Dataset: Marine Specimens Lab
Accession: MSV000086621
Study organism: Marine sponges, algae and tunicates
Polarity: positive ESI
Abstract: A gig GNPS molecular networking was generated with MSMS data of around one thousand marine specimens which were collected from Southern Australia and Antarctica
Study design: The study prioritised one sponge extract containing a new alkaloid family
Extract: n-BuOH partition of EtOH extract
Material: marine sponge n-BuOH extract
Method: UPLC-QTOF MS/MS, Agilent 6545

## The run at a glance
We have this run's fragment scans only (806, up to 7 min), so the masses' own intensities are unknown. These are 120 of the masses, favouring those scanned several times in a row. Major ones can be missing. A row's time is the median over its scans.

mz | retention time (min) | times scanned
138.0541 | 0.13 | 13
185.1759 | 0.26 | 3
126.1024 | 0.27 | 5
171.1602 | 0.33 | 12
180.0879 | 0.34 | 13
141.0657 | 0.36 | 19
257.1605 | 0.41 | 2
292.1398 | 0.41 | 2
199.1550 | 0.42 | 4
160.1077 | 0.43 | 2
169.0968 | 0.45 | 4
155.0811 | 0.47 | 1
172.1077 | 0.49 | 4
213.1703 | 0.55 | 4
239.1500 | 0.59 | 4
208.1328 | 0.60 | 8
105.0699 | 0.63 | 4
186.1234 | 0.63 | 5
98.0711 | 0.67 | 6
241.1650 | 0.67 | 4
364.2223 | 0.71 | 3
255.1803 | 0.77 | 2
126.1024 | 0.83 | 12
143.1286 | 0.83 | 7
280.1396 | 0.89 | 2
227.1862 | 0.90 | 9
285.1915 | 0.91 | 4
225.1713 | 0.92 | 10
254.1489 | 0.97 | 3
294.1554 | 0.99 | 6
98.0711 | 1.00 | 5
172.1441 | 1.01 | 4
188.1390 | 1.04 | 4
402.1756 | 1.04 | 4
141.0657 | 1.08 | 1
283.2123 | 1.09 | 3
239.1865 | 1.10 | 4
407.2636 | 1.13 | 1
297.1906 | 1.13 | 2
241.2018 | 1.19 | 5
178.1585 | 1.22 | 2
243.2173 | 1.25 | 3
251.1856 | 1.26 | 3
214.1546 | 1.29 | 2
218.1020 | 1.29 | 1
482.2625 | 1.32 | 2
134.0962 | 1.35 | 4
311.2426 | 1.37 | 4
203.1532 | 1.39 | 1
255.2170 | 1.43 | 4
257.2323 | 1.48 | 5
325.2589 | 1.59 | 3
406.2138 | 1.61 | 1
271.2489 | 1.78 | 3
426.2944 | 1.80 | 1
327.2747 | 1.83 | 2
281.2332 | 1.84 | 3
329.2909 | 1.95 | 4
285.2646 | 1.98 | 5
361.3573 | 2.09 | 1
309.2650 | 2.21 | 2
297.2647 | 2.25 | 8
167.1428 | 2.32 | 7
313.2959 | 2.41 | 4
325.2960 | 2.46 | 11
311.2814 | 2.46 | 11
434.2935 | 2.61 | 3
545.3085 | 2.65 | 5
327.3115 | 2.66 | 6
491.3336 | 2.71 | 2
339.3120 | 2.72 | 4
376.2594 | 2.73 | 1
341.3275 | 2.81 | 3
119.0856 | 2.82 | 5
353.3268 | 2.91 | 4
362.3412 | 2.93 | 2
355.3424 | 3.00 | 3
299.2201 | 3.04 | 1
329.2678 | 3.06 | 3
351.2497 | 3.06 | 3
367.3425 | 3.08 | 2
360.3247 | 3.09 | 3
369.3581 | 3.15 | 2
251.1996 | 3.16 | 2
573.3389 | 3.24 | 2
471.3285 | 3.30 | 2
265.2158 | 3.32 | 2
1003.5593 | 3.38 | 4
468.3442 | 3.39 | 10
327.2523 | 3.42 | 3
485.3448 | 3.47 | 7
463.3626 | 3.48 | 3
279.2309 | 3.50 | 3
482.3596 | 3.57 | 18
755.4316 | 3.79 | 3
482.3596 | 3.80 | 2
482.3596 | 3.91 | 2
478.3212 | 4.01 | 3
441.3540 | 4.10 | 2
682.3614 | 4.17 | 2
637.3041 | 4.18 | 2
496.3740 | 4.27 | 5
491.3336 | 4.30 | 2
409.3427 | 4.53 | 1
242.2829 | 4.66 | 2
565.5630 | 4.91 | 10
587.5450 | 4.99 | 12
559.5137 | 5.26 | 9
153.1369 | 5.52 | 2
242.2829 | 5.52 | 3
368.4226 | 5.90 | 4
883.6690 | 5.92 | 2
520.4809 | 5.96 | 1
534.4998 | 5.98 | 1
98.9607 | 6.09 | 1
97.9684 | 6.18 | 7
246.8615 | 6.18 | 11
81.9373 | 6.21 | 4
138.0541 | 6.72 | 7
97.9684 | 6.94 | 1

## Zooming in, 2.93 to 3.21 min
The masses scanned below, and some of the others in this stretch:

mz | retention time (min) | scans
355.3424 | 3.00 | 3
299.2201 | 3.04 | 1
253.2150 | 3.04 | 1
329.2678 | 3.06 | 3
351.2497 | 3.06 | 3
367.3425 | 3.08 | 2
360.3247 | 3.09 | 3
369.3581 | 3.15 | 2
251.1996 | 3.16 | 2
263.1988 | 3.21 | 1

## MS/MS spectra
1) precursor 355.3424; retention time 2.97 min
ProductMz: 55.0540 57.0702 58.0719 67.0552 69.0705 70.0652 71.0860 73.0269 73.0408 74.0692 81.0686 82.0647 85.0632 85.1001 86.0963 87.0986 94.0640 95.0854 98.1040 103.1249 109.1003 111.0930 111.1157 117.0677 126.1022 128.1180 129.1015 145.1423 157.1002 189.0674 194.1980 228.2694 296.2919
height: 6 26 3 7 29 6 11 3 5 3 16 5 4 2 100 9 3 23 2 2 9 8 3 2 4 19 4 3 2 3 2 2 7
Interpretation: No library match. Ranked ion formulas (unconfirmed): C20H43N4O+ 0.08. Small ions: 111.0930 C6H11N2+, 95.0854 C7H11+, 86.0963 C5H12N+, 73.0408 C2H5N2O+, 71.0860 C5H11+, 70.0652 C4H8N+, 69.0705 C5H9+, 67.0552 C5H7+, 57.0702 C4H9+, 55.0540 C4H7+. Commonly read as 86.0963 (leucine or isoleucine immonium), though other structures fit.

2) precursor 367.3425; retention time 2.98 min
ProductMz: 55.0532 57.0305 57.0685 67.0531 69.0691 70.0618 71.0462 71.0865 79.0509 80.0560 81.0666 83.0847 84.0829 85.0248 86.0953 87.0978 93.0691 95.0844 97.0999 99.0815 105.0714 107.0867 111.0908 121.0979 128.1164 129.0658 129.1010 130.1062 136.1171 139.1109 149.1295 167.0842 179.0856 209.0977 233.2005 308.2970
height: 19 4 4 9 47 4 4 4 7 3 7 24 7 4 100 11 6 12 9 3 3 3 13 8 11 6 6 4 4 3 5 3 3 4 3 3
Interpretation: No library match. No confident formula. Small ions: 97.0999 C7H13+, 86.0953 C5H12N+, 83.0847 C6H11+, 69.0691 C5H9+, 55.0532 C4H7+. Commonly read as 86.0953 (leucine or isoleucine immonium), though other structures fit.

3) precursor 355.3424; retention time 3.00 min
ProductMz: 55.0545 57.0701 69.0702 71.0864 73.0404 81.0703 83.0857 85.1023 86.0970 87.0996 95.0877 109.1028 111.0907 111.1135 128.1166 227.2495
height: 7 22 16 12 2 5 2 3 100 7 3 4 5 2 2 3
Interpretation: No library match. Ranked ion formulas (unconfirmed): C20H43N4O+ 0.12. Small ions: 86.0970 C5H12N+, 71.0864 C5H11+, 69.0702 C5H9+, 57.0701 C4H9+, 55.0545 C4H7+. Commonly read as 86.0970 (leucine or isoleucine immonium), though other structures fit.

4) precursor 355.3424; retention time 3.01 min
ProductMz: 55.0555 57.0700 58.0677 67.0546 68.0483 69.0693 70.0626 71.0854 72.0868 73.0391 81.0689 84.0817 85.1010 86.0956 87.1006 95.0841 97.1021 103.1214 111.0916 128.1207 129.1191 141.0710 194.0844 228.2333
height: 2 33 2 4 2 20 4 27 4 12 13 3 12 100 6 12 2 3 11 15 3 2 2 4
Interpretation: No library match. Ranked ion formulas (unconfirmed): C20H43N4O+ 0.12. Small ions: 111.0916 C6H11N2+, 86.0956 C5H12N+, 85.1010 C6H13+, 73.0391 C2H5N2O+, 71.0854 C5H11+, 69.0693 C5H9+, 57.0700 C4H9+. Commonly read as 86.0956 (leucine or isoleucine immonium), though other structures fit.

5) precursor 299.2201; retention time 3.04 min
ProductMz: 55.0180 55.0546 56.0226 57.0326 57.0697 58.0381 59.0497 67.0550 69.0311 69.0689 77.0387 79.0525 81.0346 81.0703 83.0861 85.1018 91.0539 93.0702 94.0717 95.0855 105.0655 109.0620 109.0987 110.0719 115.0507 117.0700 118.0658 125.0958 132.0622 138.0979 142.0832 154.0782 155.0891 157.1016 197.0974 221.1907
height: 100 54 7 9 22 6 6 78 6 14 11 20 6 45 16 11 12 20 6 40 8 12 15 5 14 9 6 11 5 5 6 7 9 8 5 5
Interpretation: Ion formula probably C17H31O4+.
Assigned peaks: 55.0180 C3H3O+; 55.0546 C4H7+; 57.0326 C3H5O+; 57.0697 C4H9+; 59.0497 C3H7O+; 67.0550 C5H7+; 69.0689 C5H9+; 77.0387 C6H5+; 81.0346 C5H5O+; 81.0703 C6H9+; 83.0861 C6H11+; 85.1018 C6H13+; 91.0539 C7H7+; 93.0702 C7H9+; 95.0855 C7H11+; 117.0700 C9H9+; 125.0958 C8H13O+; 157.1016 C12H13+; 221.1907 C15H25O+

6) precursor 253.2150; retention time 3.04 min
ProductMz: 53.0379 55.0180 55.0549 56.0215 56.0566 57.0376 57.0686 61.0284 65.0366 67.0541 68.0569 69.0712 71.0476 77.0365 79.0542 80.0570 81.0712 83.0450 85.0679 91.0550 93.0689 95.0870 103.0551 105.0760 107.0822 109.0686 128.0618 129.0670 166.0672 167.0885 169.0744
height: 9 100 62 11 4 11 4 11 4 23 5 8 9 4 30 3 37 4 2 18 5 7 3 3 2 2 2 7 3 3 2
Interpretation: The ion is C16H29O2+.
Assigned peaks: 53.0379 C4H5+; 55.0180 C3H3O+; 55.0549 C4H7+; 57.0686 C4H9+; 61.0284 C2H5O2+; 67.0541 C5H7+; 69.0712 C5H9+; 71.0476 C4H7O+; 79.0542 C6H7+; 81.0712 C6H9+; 91.0550 C7H7+; 93.0689 C7H9+

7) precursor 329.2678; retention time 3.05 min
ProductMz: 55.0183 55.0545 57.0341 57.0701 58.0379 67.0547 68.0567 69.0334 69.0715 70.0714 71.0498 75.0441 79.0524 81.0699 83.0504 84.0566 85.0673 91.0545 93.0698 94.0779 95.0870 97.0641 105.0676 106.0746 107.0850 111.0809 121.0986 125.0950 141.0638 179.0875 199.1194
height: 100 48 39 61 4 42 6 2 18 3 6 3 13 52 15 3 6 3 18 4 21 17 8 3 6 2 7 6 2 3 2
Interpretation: C19H37O4+; most likely C19H36O4 as [M+H]+. No structure assigned.
Assigned peaks: 55.0183 C3H3O+; 55.0545 C4H7+; 57.0341 C3H5O+; 57.0701 C4H9+; 67.0547 C5H7+; 71.0498 C4H7O+; 81.0699 C6H9+; 83.0504 C5H7O+; 93.0698 C7H9+; 97.0641 C6H9O+; 107.0850 C8H11+; 125.0950 C8H13O+

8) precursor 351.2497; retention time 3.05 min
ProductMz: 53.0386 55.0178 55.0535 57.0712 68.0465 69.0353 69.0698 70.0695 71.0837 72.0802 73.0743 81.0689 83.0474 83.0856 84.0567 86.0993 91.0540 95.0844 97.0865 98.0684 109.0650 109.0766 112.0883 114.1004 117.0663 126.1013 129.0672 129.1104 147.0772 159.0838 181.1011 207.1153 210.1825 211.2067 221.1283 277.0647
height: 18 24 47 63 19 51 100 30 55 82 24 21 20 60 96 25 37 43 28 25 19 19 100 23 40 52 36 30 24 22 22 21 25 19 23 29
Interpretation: Appears at about the same time as scan 7, and together they fit one molecule, C19H36O4, as [M+H]+ there and [M+Na]+ here. The ion is then C19H36NaO4+.
Assigned peaks: 53.0386 C4H5+; 55.0178 C3H3O+; 55.0535 C4H7+; 57.0712 C4H9+; 69.0698 C5H9+; 83.0474 C3H8NaO+; 83.0856 C6H11+; 91.0540 C7H7+; 109.0650 C7H9O+; 147.0772 C8H12NaO+; 211.2067 C14H27O+

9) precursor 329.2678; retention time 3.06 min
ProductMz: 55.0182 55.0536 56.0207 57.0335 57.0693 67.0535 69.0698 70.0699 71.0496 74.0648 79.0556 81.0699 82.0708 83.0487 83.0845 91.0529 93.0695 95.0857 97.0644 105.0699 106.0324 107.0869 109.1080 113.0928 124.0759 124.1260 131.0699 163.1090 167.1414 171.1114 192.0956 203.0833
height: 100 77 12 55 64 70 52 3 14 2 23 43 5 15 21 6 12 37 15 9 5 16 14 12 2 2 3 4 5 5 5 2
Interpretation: C19H37O4+; most likely C19H36O4 as [M+H]+. No structure assigned.
Assigned peaks: 55.0182 C3H3O+; 55.0536 C4H7+; 57.0335 C3H5O+; 57.0693 C4H9+; 67.0535 C5H7+; 69.0698 C5H9+; 71.0496 C4H7O+; 79.0556 C6H7+; 81.0699 C6H9+; 83.0487 C5H7O+; 83.0845 C6H11+; 91.0529 C7H7+; 93.0695 C7H9+; 95.0857 C7H11+; 97.0644 C6H9O+; 105.0699 C8H9+; 167.1414 C11H19O+

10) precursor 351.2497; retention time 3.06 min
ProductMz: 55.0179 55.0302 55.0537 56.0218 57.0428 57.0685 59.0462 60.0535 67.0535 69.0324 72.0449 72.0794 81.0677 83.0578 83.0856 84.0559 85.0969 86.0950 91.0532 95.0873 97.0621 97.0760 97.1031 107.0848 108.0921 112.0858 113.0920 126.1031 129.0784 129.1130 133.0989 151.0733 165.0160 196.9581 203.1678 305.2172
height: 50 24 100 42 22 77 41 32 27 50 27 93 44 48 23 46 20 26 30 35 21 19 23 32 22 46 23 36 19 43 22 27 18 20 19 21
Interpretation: Appears at about the same time as scan 7, and together they fit one molecule, C19H36O4, as [M+H]+ there and [M+Na]+ here. From this scan alone: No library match. No confident formula. Small ions: 97.0760 C5H9N2+, 86.0950 C5H12N+, 83.0856 C6H11+, 72.0794 C4H10N+, 72.0449 C3H6NO+, 57.0685 C4H9+, 55.0537 C4H7+, 55.0302 C2H3N2+, 55.0179 C3H3O+. Commonly read as 86.0950 (leucine or isoleucine immonium), though other structures fit.

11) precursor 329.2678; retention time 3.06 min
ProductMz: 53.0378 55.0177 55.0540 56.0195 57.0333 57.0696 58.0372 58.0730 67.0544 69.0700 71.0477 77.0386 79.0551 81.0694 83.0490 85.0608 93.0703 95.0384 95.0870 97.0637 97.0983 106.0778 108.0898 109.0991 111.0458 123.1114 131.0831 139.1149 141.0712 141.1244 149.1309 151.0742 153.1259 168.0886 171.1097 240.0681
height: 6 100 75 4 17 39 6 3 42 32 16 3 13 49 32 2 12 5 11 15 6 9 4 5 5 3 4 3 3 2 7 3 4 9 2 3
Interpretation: C19H37O4+; most likely C19H36O4 as [M+H]+. No structure assigned.
Assigned peaks: 53.0378 C4H5+; 55.0177 C3H3O+; 55.0540 C4H7+; 57.0333 C3H5O+; 57.0696 C4H9+; 67.0544 C5H7+; 69.0700 C5H9+; 71.0477 C4H7O+; 79.0551 C6H7+; 81.0694 C6H9+; 83.0490 C5H7O+; 93.0703 C7H9+; 97.0637 C6H9O+; 149.1309 C11H17+; 153.1259 C10H17O+

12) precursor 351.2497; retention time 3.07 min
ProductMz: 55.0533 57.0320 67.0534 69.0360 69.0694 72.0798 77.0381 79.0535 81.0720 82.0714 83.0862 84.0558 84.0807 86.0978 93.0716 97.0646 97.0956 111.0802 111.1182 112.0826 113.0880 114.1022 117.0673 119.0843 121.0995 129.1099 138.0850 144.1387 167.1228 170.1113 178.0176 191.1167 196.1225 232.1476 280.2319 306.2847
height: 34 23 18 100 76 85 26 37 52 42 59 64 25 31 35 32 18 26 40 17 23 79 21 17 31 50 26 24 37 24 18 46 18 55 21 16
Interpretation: Appears at about the same time as scan 7, and together they fit one molecule, C19H36O4, as [M+H]+ there and [M+Na]+ here. Going by this scan only: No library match. No confident formula. Small ions: 111.1182 C8H15+, 86.0978 C5H12N+, 84.0807 C5H10N+, 83.0862 C6H11+, 72.0798 C4H10N+, 69.0694 C5H9+, 57.0320 C3H5O+, 55.0533 C4H7+. Commonly read as 86.0978 (leucine or isoleucine immonium), 84.0807 (lysine or pipecolate immonium), though other structures fit.

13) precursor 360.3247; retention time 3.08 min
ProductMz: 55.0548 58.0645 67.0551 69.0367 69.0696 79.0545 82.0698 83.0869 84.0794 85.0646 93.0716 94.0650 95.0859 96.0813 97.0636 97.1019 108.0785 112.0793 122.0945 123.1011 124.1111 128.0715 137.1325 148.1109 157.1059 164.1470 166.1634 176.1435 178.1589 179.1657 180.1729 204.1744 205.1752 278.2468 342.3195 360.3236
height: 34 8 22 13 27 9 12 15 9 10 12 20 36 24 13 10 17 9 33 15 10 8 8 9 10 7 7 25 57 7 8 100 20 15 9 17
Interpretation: Ion formula probably C24H42NO+.
Assigned peaks: 55.0548 C4H7+; 58.0645 C3H8N+; 67.0551 C5H7+; 69.0696 C5H9+; 79.0545 C6H7+; 83.0869 C6H11+; 84.0794 C5H10N+; 85.0646 C5H9O+; 94.0650 C6H8N+; 95.0859 C7H11+; 96.0813 C6H10N+; 97.0636 C6H9O+; 97.1019 C7H13+; 124.1111 C8H14N+; 137.1325 C10H17+; 148.1109 C10H14N+; 176.1435 C12H18N+; 178.1589 C12H20N+; 180.1729 C12H22N+; 204.1744 C14H22N+; 278.2468 C18H32NO+; 360.3236 C24H42NO+ (precursor)

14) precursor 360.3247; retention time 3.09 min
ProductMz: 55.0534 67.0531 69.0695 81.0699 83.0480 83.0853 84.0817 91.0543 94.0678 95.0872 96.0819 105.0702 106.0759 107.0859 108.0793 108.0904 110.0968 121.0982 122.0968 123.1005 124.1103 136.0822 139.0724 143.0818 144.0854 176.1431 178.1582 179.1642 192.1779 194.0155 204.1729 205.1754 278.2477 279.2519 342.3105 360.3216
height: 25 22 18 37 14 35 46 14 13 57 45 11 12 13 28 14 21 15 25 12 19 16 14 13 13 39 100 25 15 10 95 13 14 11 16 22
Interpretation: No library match. No confident formula. Small ions: 122.0968 C8H12N+, 110.0968 C7H12N+, 107.0859 C8H11+, 105.0702 C8H9+, 96.0819 C6H10N+, 91.0543 C7H7+, 84.0817 C5H10N+, 83.0853 C6H11+, 81.0699 C6H9+, 69.0695 C5H9+, 55.0534 C4H7+. Commonly read as 84.0817 (lysine or pipecolate immonium), though other structures fit.

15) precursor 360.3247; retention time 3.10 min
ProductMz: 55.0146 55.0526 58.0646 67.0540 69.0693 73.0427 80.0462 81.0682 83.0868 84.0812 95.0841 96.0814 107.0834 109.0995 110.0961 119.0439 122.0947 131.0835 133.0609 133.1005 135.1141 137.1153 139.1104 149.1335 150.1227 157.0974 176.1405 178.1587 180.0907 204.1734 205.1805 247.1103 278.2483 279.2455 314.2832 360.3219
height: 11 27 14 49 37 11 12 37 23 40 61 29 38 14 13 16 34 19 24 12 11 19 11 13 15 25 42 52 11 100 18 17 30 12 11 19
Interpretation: Ion formula probably C24H42NO+. This spectrum alone may not be enough to confirm it.
Assigned peaks: 58.0646 C3H8N+; 67.0540 C5H7+; 69.0693 C5H9+; 83.0868 C6H11+; 84.0812 C5H10N+; 95.0841 C7H11+; 96.0814 C6H10N+; 110.0961 C7H12N+; 133.1005 C10H13+; 139.1104 C9H15O+; 149.1335 C11H17+; 178.1587 C12H20N+; 204.1734 C14H22N+; 278.2483 C18H32NO+; 314.2832 C22H36N+; 360.3219 C24H42NO+ (precursor)

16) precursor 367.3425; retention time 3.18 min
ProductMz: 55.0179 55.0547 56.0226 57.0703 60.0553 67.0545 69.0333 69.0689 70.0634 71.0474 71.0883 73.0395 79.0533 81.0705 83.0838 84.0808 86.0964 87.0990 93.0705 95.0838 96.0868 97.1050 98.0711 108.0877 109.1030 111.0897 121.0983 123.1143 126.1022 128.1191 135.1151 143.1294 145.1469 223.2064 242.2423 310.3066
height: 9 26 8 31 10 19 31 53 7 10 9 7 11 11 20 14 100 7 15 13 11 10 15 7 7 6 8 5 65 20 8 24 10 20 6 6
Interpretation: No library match. Ranked ion formulas (unconfirmed): C21H43N4O+ 0.10. Small ions: 93.0705 C7H9+, 86.0964 C5H12N+, 84.0808 C5H10N+, 81.0705 C6H9+, 73.0395 C2H5N2O+, 69.0689 C5H9+, 67.0545 C5H7+, 57.0703 C4H9+, 55.0547 C4H7+, 55.0179 C3H3O+. Commonly read as 86.0964 (leucine or isoleucine immonium), though other structures fit.

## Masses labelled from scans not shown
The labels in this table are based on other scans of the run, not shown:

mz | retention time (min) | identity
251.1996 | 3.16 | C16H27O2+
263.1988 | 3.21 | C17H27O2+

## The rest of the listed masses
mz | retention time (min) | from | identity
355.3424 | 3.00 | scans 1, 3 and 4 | not assigned
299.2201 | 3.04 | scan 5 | tentatively C17H31O4+
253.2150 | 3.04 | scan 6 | C16H29O2+
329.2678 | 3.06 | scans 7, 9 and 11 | probably C19H36O4 [M+H]+
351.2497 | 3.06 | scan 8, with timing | probably [M+Na]+ of the molecule that gives 329.2678 (C19H36O4)
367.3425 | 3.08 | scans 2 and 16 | not assigned
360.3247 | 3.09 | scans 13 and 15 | tentatively C24H42NO+
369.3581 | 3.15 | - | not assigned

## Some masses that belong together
- At 3.06 min, 2 masses probably come from one molecule, C19H36O4: 329.2678 [M+H]+ and 351.2497 [M+Na]+.